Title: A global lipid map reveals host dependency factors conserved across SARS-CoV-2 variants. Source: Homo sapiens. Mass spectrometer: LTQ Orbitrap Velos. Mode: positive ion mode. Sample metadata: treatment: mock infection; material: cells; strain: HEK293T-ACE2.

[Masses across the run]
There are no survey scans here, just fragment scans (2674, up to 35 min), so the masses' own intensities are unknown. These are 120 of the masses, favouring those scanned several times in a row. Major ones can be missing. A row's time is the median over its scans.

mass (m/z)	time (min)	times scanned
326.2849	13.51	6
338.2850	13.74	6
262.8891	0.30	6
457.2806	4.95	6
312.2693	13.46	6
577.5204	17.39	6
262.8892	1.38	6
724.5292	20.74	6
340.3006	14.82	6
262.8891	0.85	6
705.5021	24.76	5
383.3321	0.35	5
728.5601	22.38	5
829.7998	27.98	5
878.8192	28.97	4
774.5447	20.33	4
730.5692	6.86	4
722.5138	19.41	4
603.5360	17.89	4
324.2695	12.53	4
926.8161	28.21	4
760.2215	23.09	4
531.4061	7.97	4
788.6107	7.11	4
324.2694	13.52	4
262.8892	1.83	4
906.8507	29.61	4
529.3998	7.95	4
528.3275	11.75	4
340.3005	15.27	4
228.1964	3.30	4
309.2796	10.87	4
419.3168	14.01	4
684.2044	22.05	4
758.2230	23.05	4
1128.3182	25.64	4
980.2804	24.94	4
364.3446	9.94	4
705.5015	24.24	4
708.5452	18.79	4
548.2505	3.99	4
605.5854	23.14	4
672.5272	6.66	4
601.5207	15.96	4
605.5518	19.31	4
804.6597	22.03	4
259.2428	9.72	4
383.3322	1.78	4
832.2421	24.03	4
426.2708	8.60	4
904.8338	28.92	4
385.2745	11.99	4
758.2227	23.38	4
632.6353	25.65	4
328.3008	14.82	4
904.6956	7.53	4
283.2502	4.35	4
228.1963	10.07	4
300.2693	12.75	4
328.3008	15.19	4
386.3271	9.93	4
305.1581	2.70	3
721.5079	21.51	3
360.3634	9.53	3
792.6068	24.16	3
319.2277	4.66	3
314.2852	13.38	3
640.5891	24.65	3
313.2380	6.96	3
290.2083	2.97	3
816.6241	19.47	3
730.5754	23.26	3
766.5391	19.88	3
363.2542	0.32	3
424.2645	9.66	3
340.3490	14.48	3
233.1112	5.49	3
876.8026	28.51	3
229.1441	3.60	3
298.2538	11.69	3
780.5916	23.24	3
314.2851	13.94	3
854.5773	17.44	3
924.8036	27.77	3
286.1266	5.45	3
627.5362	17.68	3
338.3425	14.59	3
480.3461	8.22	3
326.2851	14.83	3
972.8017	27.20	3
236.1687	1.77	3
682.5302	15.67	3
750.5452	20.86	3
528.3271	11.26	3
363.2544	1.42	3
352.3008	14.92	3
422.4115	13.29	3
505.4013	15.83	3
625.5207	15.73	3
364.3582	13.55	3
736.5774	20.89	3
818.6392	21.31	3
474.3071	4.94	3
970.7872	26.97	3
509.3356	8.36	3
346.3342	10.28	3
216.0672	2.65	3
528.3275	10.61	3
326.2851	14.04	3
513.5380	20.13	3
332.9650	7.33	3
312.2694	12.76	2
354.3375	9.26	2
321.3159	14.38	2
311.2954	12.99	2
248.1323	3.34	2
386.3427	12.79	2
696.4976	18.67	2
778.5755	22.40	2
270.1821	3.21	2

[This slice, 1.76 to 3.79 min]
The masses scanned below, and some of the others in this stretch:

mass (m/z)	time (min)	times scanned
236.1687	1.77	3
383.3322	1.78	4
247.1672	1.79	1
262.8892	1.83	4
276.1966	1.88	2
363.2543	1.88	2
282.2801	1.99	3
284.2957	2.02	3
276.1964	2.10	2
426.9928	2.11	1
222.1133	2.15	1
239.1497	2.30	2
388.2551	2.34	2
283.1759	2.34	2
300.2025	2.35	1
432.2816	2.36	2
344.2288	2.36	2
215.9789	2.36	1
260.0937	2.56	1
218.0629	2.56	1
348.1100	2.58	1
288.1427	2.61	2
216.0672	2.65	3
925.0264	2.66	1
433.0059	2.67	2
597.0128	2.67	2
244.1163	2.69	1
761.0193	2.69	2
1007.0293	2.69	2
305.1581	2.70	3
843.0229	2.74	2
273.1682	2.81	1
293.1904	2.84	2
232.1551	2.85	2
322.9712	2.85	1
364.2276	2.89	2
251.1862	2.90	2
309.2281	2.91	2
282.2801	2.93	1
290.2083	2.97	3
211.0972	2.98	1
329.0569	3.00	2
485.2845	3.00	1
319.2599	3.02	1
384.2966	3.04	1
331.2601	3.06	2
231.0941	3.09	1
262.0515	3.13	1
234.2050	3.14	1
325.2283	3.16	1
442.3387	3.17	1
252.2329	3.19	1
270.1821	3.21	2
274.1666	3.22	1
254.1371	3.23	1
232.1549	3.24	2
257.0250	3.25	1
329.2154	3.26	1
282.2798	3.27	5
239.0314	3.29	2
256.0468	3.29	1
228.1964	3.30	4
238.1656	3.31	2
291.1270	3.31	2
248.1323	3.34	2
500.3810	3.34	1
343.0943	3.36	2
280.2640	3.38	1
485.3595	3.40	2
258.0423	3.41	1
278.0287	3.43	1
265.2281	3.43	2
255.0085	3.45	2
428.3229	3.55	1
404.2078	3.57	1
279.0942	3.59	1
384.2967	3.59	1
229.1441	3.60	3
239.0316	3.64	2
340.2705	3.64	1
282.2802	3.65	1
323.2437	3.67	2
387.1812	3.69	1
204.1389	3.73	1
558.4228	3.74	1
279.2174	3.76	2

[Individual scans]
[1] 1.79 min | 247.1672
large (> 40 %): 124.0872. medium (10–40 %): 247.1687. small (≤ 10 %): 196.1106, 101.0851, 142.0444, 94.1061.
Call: The ion at 124.0872 would be the monomer if this is a proton-bound dimer. Formula candidates: C12H19N6+, score 0.15. Fragments with one fitting formula: 124.0872 C6H10N3+.

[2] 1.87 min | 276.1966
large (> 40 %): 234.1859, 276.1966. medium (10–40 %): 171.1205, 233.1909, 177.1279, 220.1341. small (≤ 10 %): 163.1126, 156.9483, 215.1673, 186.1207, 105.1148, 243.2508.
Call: Composition C17H26NO2+; not identified further.
Annotated peaks:
m/z 276.1966 C17H26NO2+ (precursor)
m/z 234.1859 C15H24NO+
m/z 233.1909 C16H25O+
m/z 220.1341 C13H18NO2+
m/z 177.1279 C12H17O+
m/z 163.1126 C11H15O+

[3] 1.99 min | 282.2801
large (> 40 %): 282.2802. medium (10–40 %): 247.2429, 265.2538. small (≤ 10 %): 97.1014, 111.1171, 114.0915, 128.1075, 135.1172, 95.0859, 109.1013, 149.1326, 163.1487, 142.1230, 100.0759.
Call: C18H35NO, seen as [M+H]+: FA 18:1 amide. (fatty acid amide).
Annotated peaks:
m/z 282.2802 C18H36NO+ (precursor)
m/z 265.2538 C18H33O+
m/z 247.2429 C18H31+
m/z 149.1326 C11H17+
m/z 142.1230 C8H16NO+
m/z 135.1172 C10H15+
m/z 128.1075 C7H14NO+
m/z 114.0915 C6H12NO+
m/z 111.1171 C8H15+
m/z 109.1013 C8H13+
m/z 100.0759 C5H10NO+
m/z 97.1014 C7H13+
m/z 95.0859 C7H11+

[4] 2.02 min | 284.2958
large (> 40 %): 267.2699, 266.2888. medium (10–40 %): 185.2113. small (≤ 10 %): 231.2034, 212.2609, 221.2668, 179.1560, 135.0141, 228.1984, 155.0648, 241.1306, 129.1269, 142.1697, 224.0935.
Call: Composition C18H38NO+; not identified further.
Annotated peaks:
m/z 267.2699 C18H35O+

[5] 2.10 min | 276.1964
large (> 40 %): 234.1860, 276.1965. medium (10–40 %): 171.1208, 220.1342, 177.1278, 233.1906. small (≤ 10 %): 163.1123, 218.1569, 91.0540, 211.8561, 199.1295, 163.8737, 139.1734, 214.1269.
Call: Composition C17H26NO2+; not identified further.
Annotated peaks:
m/z 276.1965 C17H26NO2+ (precursor)
m/z 234.1860 C15H24NO+
m/z 233.1906 C16H25O+
m/z 220.1342 C13H18NO2+
m/z 177.1278 C12H17O+
m/z 163.1123 C11H15O+
m/z 91.0540 C7H7+

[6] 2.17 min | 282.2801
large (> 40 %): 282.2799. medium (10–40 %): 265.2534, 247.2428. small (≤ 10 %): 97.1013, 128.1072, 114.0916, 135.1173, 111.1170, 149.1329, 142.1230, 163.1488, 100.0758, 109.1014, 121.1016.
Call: Tentatively the lipid FA 18:1 amide (C18H35NO, [M+H]+).
Annotated peaks:
m/z 282.2799 C18H36NO+ (precursor)
m/z 265.2534 C18H33O+
m/z 247.2428 C18H31+
m/z 149.1329 C11H17+
m/z 142.1230 C8H16NO+
m/z 135.1173 C10H15+
m/z 128.1072 C7H14NO+
m/z 121.1016 C9H13+
m/z 114.0916 C6H12NO+
m/z 111.1170 C8H15+
m/z 109.1014 C8H13+
m/z 100.0758 C5H10NO+
m/z 97.1013 C7H13+

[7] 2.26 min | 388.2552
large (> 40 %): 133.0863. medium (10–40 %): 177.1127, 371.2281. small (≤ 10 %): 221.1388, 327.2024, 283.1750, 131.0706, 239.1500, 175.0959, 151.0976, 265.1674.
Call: Octaethylene glycol, OCCOCCOCCOCCOCCOCCOCCOCCO; C16H34O9, [M+NH4]+. No standard was run. Class: Organooxygen compounds.
Annotated peaks:
m/z 371.2281 C16H35O9+
m/z 327.2024 C14H31O8+ (*OCCOCCOCCOCCOCCOCCOCCO)
m/z 177.1127 C8H17O4+ (*CCOCCOCCOCCO)
m/z 133.0863 C6H13O3+ (*CCOCCOCCO)
Possible structures for C16H34O9 [M+NH4]+ (probability):
0.92 Octaethylene glycol, OCCOCCOCCOCCOCCOCCOCCOCCO
0.08 other

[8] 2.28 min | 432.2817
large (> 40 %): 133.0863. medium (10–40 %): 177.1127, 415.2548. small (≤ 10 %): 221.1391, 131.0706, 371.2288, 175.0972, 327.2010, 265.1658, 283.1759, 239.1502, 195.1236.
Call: Nonaethylene glycol, OCCOCCOCCOCCOCCOCCOCCOCCOCCO; C18H38O10, [M+NH4]+. No standard was run. Class: Organooxygen compounds.
Annotated peaks:
m/z 415.2548 C18H39O10+
m/z 221.1391 C10H21O5+ (*CCOCCOCCOCCOCCO)
m/z 177.1127 C8H17O4+ (*CCOCCOCCOCCO)
m/z 133.0863 C6H13O3+ (*CCOCCOCCO)
Possible structures for C18H38O10 [M+NH4]+ (probability):
0.92 Nonaethylene glycol, OCCOCCOCCOCCOCCOCCOCCOCCOCCO
0.08 other

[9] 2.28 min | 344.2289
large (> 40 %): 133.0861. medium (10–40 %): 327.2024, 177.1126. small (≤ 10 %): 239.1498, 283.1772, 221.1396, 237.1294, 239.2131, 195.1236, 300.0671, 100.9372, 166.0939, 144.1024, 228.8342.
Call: heptaethylene glycol, OCCOCCOCCOCCOCCOCCOCCO; C14H30O8, [M+NH4]+. No standard was run.
Annotated peaks:
m/z 327.2024 C14H31O8+
m/z 239.1498 C10H23O6+ (*OCCOCCOCCOCCOCCO)
m/z 177.1126 C8H17O4+ (*CCOCCOCCOCCO)
m/z 133.0861 C6H13O3+ (*CCOCCOCCO)
Possible structures for C14H30O8 [M+NH4]+ (probability):
0.99 heptaethylene glycol, OCCOCCOCCOCCOCCOCCOCCO
0.01 other

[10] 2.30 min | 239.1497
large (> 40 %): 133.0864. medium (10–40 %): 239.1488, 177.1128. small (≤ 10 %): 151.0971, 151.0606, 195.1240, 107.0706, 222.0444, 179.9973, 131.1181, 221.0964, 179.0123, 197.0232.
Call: pentaethylene glycol, OCCOCCOCCOCCOCCO; C10H22O6, [M+H]+. No standard was run. Class: Organooxygen compounds.
Annotated peaks:
m/z 239.1488 C10H23O6+ (precursor)
m/z 195.1240 C8H19O5+
m/z 177.1128 C8H17O4+ (*CCOCCOCCOCCO)
m/z 151.0971 C6H15O4+ (*OCCOCCOCCO)
m/z 151.0606 C5H11O5+
m/z 133.0864 C6H13O3+ (*CCOCCOCCO)
m/z 107.0706 C4H11O3+ (*OCCOCCO)
Possible structures for C10H22O6 [M+H]+ (probability):
0.92 pentaethylene glycol, OCCOCCOCCOCCOCCO
0.08 other

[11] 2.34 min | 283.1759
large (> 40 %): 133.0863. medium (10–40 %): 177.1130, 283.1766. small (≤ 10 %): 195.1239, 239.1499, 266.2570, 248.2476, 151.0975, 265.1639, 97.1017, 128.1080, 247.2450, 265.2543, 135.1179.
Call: Hexaethylene glycol, OCCOCCOCCOCCOCCOCCO; C12H26O7, [M+H]+. No standard was run. Class: Organooxygen compounds.
Annotated peaks:
m/z 283.1766 C12H27O7+ (precursor)
m/z 239.1499 C10H23O6+
m/z 195.1239 C8H19O5+ (*OCCOCCOCCOCCO)
m/z 177.1130 C8H17O4+ (*CCOCCOCCOCCO)
m/z 133.0863 C6H13O3+ (*CCOCCOCCO)
Possible structures for C12H26O7 [M+H]+ (probability):
0.95 Hexaethylene glycol, OCCOCCOCCOCCOCCOCCO
0.05 other

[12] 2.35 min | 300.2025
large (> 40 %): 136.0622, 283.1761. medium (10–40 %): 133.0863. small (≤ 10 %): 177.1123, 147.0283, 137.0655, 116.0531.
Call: Appears at about the same time as scan 11, and together they fit one molecule, C12H26O7, as [M+H]+ there and [M+NH4]+ here. So this ion is probably C12H30NO7+.

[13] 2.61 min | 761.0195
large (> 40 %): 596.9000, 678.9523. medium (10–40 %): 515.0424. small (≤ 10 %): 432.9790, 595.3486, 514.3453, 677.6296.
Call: Likely salt cluster ion: C18H27O18Na10+. A better scan would help confirm this.

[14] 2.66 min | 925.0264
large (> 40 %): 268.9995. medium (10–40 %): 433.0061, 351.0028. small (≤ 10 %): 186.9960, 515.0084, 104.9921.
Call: Likely salt cluster ion: C22H33O22Na12+.

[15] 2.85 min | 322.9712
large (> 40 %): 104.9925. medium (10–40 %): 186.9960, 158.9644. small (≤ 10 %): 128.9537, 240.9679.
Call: Likely salt cluster ion: C6H6O6F3Na4+.

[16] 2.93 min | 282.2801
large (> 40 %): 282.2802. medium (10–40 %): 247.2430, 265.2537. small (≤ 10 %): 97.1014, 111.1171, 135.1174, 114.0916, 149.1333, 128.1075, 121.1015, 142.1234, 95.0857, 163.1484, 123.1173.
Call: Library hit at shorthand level: FA 18:1 amide | C18H35NO | [M+H]+. Compound class: fatty acid amide.
Annotated peaks:
m/z 282.2802 C18H36NO+ (precursor)
m/z 265.2537 C18H33O+
m/z 247.2430 C18H31+
m/z 149.1333 C11H17+
m/z 142.1234 C8H16NO+
m/z 135.1174 C10H15+
m/z 128.1075 C7H14NO+
m/z 123.1173 C9H15+
m/z 121.1015 C9H13+
m/z 114.0916 C6H12NO+
m/z 111.1171 C8H15+
m/z 97.1014 C7H13+
m/z 95.0857 C7H11+

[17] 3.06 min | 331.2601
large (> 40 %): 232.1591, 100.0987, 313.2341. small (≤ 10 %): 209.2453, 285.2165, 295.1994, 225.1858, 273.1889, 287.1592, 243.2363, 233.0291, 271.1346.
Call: Ion formula probably C17H35N2O4+. A better scan would help confirm this.

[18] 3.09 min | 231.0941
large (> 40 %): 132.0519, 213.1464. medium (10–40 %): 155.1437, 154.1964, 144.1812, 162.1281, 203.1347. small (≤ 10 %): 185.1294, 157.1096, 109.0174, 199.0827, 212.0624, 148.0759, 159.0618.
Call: Unknown.

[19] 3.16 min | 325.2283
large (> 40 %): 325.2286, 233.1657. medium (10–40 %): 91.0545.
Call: Likely Denatonium, CC[N+](CC)(CC(=O)Nc1c(C)cccc1C)Cc1ccccc1 (C21H29N2O, [M]+). Class: Carboxylic acids and derivatives.
Annotated peaks:
m/z 325.2286 C21H29N2O+ (precursor)
m/z 233.1657 C14H21N2O+
m/z 91.0545 C7H7+ benzyl/tropylium
Possible structures for C21H29N2O [M]+ (probability):
0.90 Denatonium, CC[N+](CC)(CC(=O)Nc1c(C)cccc1C)Cc1ccccc1
0.10 other

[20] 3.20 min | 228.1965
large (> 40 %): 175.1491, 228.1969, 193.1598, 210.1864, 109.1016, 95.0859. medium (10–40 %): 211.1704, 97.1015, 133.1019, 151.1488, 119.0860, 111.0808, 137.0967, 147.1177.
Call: Composition C13H26NO2+; not identified further. Class: Fatty Acyls.
Annotated peaks:
m/z 228.1969 C13H26NO2+ (precursor)
m/z 211.1704 C13H23O2+
m/z 210.1864 C13H24NO+
m/z 193.1598 C13H21O+
m/z 175.1491 C13H19+
m/z 151.1488 C11H19+
m/z 147.1177 C11H15+
m/z 133.1019 C10H13+
m/z 119.0860 C9H11+
m/z 111.0808 C7H11O+
m/z 109.1016 C8H13+
m/z 97.1015 C7H13+
m/z 95.0859 C7H11+

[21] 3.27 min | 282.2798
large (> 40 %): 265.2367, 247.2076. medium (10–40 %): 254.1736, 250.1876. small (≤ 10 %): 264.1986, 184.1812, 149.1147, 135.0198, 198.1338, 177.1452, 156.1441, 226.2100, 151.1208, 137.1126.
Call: Ion formula probably C18H36NO+. Much of the strong signal is not assigned to this ion.

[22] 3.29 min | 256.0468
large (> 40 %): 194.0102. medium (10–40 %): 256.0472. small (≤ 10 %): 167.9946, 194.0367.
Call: Ion C11H14NO2S2+, likely [M+H]+ of C11H13NO2S2; structure open. A better scan would help confirm this.
Annotated peaks:
m/z 256.0472 C11H14NO2S2+ (precursor)
m/z 194.0102 C9H8NS2+
Possible structures for C11H13NO2S2 [M+H]+ (probability):
0.43 2-[2-(1,3-benzothiazol-2-ylsulfanyl)ethoxy]ethanol, OCCOCCSc1nc2ccccc2s1
0.57 other

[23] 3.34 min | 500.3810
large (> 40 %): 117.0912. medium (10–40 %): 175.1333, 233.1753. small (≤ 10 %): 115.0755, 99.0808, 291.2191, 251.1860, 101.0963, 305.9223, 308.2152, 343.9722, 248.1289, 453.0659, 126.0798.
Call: Likely PPG (8), CC(O)COC(C)COC(C)COC(C)COC(C)COC(C)COC(C)COC(C)CO (C24H50O9, [M+NH4]+).
Annotated peaks:
m/z 233.1753 C12H25O4+
m/z 175.1333 C9H19O3+
m/z 117.0912 C6H13O2+
m/z 115.0755 C6H11O2+
m/z 99.0808 C6H11O+
Possible structures for C24H50O9 [M+NH4]+ (probability):
0.76 PPG (8), CC(O)COC(C)COC(C)COC(C)COC(C)COC(C)COC(C)COC(C)CO
0.05 OCCCOCCCOCCCOCCCOCCCOCCCOCCCOCCCO
0.04 CC(O)COC(C)COC(C)COC(C)COCC(C)OCC(C)OCC(C)OCC(C)O
0.15 other

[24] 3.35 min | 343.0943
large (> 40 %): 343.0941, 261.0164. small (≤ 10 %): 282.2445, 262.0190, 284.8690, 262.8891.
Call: Formula only (level 4): ion C20H14F3O2+; adduct uncertain.

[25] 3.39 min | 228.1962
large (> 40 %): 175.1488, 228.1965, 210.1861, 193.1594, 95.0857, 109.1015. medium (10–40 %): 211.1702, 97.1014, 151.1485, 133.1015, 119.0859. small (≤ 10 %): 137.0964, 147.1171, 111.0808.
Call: Composition C13H26NO2+; not identified further.
Annotated peaks:
m/z 228.1965 C13H26NO2+ (precursor)
m/z 211.1702 C13H23O2+
m/z 210.1861 C13H24NO+
m/z 193.1594 C13H21O+
m/z 175.1488 C13H19+
m/z 151.1485 C11H19+
m/z 147.1171 C11H15+
m/z 133.1015 C10H13+
m/z 119.0859 C9H11+
m/z 111.0808 C7H11O+
m/z 109.1015 C8H13+
m/z 97.1014 C7H13+
m/z 95.0857 C7H11+

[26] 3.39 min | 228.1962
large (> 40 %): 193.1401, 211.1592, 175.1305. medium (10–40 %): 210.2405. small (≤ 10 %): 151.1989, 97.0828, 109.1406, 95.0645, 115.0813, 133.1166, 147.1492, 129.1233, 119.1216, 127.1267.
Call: Ion formula probably C13H26NO2+. A better scan would help confirm this. Much of the strong signal is not assigned to this ion.

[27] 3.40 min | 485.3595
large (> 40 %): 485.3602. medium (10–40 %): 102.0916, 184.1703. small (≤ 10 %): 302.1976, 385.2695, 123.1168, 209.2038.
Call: Ion C26H49N2O6+, likely [M+H]+ of C26H48N2O6; structure open. Class: Piperidines.
Annotated peaks:
m/z 485.3602 C26H49N2O6+ (precursor)
m/z 385.2695 C20H37N2O5+
m/z 302.1976 C15H28NO5+
m/z 184.1703 C11H22NO+
m/z 123.1168 C9H15+
m/z 102.0916 C5H12NO+
Possible structures for C26H48N2O6 [M+H]+ (probability):
0.49 CC1(C)CC(OC(=O)CCC(=O)OC2CC(C)(C)N(CCO)C(C)(C)C2)CC(C)(C)N1CCO
0.05 CCON1C(C)(C)CC(OC(=O)CCC(=O)OC2CC(C)(C)N(OCC)C(C)(C)C2)CC1(C)C
0.46 other

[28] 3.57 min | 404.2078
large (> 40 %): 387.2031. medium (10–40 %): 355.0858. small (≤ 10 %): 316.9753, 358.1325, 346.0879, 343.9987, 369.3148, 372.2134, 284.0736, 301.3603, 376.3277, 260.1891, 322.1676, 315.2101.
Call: Ion formula probably C22H30NO6+. Another ion of the same compound would help confirm this.

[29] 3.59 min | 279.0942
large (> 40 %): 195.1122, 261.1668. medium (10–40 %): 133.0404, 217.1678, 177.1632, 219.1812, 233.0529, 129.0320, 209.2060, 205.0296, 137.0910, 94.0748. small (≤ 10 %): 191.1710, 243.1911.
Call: Neutral losses: C2H6O to 233.0529.

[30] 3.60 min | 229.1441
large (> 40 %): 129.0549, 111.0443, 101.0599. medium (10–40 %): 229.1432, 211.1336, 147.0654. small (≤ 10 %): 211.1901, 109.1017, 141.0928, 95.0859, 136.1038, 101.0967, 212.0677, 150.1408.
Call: Ion C12H21O4+, likely [M+H]+ of C12H20O4; structure open.
Annotated peaks:
m/z 229.1432 C12H21O4+ (precursor)
m/z 211.1336 C12H19O3+
m/z 147.0654 C6H11O4+
m/z 129.0549 C6H9O3+
m/z 111.0443 C6H7O2+
m/z 109.1017 C8H13+
m/z 101.0967 C6H13O+
m/z 101.0599 C5H9O2+
m/z 95.0859 C7H11+
Possible structures for C12H20O4 [M+H]+ (probability):
0.06 1,8-dioxacyclotetradecane-2,7-dione, O=C1CCCCC(=O)OCCCCCCO1
0.06 2-pentyl-1,3-dioxonane-4,9-dione, CCCCCC1OC(=O)CCCCC(=O)O1
0.06 C=CCCCCOC(=O)CCCCC(=O)O (in silico)
0.82 other

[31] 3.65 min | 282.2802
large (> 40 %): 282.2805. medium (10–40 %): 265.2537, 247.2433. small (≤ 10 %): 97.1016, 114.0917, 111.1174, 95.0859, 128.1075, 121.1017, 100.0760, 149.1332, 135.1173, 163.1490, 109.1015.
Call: Lipid FA 18:1 amide (C18H35NO, [M+H]+), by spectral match. Belongs to fatty acid amide.
Annotated peaks:
m/z 282.2805 C18H36NO+ (precursor)
m/z 265.2537 C18H33O+
m/z 247.2433 C18H31+
m/z 149.1332 C11H17+
m/z 135.1173 C10H15+
m/z 128.1075 C7H14NO+
m/z 121.1017 C9H13+
m/z 114.0917 C6H12NO+
m/z 111.1174 C8H15+
m/z 109.1015 C8H13+
m/z 100.0760 C5H10NO+
m/z 97.1016 C7H13+
m/z 95.0859 C7H11+

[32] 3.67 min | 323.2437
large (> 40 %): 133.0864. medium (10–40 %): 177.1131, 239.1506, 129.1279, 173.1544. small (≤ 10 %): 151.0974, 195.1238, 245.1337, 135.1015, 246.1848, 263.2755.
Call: Composition C16H35O6+; not identified further. Class: Organooxygen compounds.
Annotated peaks:
m/z 239.1506 C10H23O6+
m/z 195.1238 C8H19O5+
m/z 177.1131 C8H17O4+
m/z 173.1544 C10H21O2+
m/z 151.0974 C6H15O4+
m/z 133.0864 C6H13O3+
m/z 129.1279 C8H17O+

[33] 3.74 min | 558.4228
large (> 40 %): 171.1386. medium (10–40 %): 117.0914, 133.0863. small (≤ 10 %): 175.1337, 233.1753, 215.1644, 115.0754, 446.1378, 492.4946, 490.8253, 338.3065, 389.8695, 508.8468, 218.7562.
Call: [M+NH4]+ of C27H56O10; a weak lead is PPG (9), CC(O)COC(C)COC(C)COC(C)COC(C)COC(C)COC(C)COC(C)COC(C)CO or something close to it.
Annotated peaks:
m/z 175.1337 C9H19O3+
m/z 171.1386 C10H19O2+
m/z 133.0863 C6H13O3+
m/z 117.0914 C6H13O2+

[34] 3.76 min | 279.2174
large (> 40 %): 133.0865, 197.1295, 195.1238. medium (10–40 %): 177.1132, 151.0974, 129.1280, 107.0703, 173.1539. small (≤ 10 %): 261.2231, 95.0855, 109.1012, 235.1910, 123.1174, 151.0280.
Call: Ion C14H31O5+, likely [M+H]+ of C14H30O5; structure open.
Annotated peaks:
m/z 235.1910 C12H27O4+
m/z 195.1238 C8H19O5+
m/z 177.1132 C8H17O4+
m/z 173.1539 C10H21O2+
m/z 151.0974 C6H15O4+
m/z 133.0865 C6H13O3+
m/z 129.1280 C8H17O+
m/z 123.1174 C9H15+
m/z 109.1012 C8H13+
m/z 107.0703 C4H11O3+
m/z 95.0855 C7H11+
Possible structures for C14H30O5 [M+H]+ (probability):
0.09 2-[2-[2-(2-hexoxyethoxy)ethoxy]ethoxy]ethanol, CCCCCCOCCOCCOCCOCCO (in silico)
0.05 2-[2-[2-[2-(3-methylpentoxy)ethoxy]ethoxy]ethoxy]ethanol, CCC(C)CCOCCOCCOCCOCCO
0.03 2-[2-[2-[2-(4-methylpentoxy)ethoxy]ethoxy]ethoxy]ethanol, CC(C)CCCOCCOCCOCCOCCO
0.83 other

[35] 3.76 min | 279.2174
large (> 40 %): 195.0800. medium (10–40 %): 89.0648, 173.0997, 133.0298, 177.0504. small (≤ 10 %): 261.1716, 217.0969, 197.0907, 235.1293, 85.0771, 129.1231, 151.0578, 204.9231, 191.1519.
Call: Composition C14H31O5+; not identified further. A better scan would help confirm this. Much of the strong signal is not assigned to this ion.

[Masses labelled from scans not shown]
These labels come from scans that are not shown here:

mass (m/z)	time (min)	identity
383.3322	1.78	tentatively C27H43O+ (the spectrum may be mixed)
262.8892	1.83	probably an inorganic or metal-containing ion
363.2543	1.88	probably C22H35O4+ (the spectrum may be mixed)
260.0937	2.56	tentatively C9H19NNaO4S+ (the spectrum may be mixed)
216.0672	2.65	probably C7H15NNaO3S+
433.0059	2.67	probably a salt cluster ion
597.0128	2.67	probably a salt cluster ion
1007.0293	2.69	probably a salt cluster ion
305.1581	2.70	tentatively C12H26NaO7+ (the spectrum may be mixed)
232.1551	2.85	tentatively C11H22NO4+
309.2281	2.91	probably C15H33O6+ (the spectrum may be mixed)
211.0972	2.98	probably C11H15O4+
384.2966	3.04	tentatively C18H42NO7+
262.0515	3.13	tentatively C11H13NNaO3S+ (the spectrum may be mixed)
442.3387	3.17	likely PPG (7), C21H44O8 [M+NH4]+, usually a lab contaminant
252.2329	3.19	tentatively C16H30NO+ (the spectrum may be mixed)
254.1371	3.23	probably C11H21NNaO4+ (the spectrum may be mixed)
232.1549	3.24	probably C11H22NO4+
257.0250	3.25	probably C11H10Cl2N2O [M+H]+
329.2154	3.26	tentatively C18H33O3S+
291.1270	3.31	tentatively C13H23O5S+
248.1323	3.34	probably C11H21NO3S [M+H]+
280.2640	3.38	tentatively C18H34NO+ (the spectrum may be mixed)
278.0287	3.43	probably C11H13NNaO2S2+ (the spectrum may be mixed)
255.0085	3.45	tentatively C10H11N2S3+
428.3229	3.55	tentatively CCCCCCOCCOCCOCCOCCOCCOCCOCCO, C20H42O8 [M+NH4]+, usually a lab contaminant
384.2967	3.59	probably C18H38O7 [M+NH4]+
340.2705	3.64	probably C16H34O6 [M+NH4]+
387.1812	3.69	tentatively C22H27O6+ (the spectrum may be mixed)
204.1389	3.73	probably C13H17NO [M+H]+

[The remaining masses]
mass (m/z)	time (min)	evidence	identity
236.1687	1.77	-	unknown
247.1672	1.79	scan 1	unknown
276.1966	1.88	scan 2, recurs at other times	C17H26NO2+ (perhaps background, or a peak's tail)
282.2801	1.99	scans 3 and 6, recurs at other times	putatively FA 18:1 amide, C18H35NO [M+H]+, usually a lab contaminant (perhaps background, or a peak's tail)
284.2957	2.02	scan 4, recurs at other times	C18H38NO+ (perhaps background, or a peak's tail)
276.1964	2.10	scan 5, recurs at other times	C17H26NO2+ (perhaps background, or a peak's tail)
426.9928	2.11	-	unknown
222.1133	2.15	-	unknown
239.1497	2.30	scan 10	pentaethylene glycol, C10H22O6 [M+H]+, usually a lab contaminant
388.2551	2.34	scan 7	Octaethylene glycol, C16H34O9 [M+NH4]+, usually a lab contaminant
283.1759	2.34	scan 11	Hexaethylene glycol, C12H26O7 [M+H]+, usually a lab contaminant
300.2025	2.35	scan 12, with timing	probably [M+NH4]+ of the molecule that gives 283.1759 (Hexaethylene glycol), usually a lab contaminant
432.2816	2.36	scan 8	Nonaethylene glycol, C18H38O10 [M+NH4]+, usually a lab contaminant
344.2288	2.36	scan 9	heptaethylene glycol, C14H30O8 [M+NH4]+, usually a lab contaminant
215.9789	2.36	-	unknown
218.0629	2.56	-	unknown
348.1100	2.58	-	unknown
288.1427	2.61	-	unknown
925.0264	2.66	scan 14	probably a salt cluster ion
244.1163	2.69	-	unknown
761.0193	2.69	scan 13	probably a salt cluster ion
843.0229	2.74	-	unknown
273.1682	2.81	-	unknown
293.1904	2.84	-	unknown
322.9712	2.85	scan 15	probably a salt cluster ion
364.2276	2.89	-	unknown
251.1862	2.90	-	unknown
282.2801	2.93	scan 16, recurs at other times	putatively FA 18:1 amide, C18H35NO [M+H]+, usually a lab contaminant (perhaps background, or a peak's tail)
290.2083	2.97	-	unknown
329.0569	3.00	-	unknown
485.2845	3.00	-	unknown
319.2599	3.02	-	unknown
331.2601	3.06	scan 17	tentatively C17H35N2O4+
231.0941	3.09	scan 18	unknown
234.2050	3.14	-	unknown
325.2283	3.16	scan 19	likely Denatonium, C21H29N2O [M]+, usually a lab contaminant
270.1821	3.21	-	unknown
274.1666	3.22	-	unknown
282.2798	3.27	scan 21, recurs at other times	tentatively C18H36NO+ (the spectrum may be mixed) (perhaps background, or a peak's tail)
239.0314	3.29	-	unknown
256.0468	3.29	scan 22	probably C11H13NO2S2 [M+H]+
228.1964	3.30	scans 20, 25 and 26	C13H26NO2+
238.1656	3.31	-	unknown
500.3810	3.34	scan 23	likely PPG (8), C24H50O9 [M+NH4]+, usually a lab contaminant
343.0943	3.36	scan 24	C20H14F3O2+
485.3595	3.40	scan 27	probably C26H48N2O6 [M+H]+
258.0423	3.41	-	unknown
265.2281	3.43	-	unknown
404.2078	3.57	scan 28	tentatively C22H30NO6+
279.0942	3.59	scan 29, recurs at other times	unknown (perhaps background, or a peak's tail)
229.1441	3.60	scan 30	probably C12H20O4 [M+H]+
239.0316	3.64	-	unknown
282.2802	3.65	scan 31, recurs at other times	putatively FA 18:1 amide, C18H35NO [M+H]+, usually a lab contaminant (perhaps background, or a peak's tail)
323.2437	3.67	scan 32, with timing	probably [M+H]+ of the molecule that gives 340.2705 (C16H34O6)
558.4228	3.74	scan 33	tentatively PPG (9) or an isomer, C27H56O10 [M+NH4]+, usually a lab contaminant
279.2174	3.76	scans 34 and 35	probably C14H30O5 [M+H]+

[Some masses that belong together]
- At 2.34 min, 2 masses probably come from one molecule, Hexaethylene glycol (C12H26O7), usually a lab contaminant: 283.1759 [M+H]+ and 300.2025 [M+NH4]+.
- At 3.64 min, 2 masses probably come from one molecule, C16H34O6: 340.2705 [M+NH4]+ and 323.2437 [M+H]+.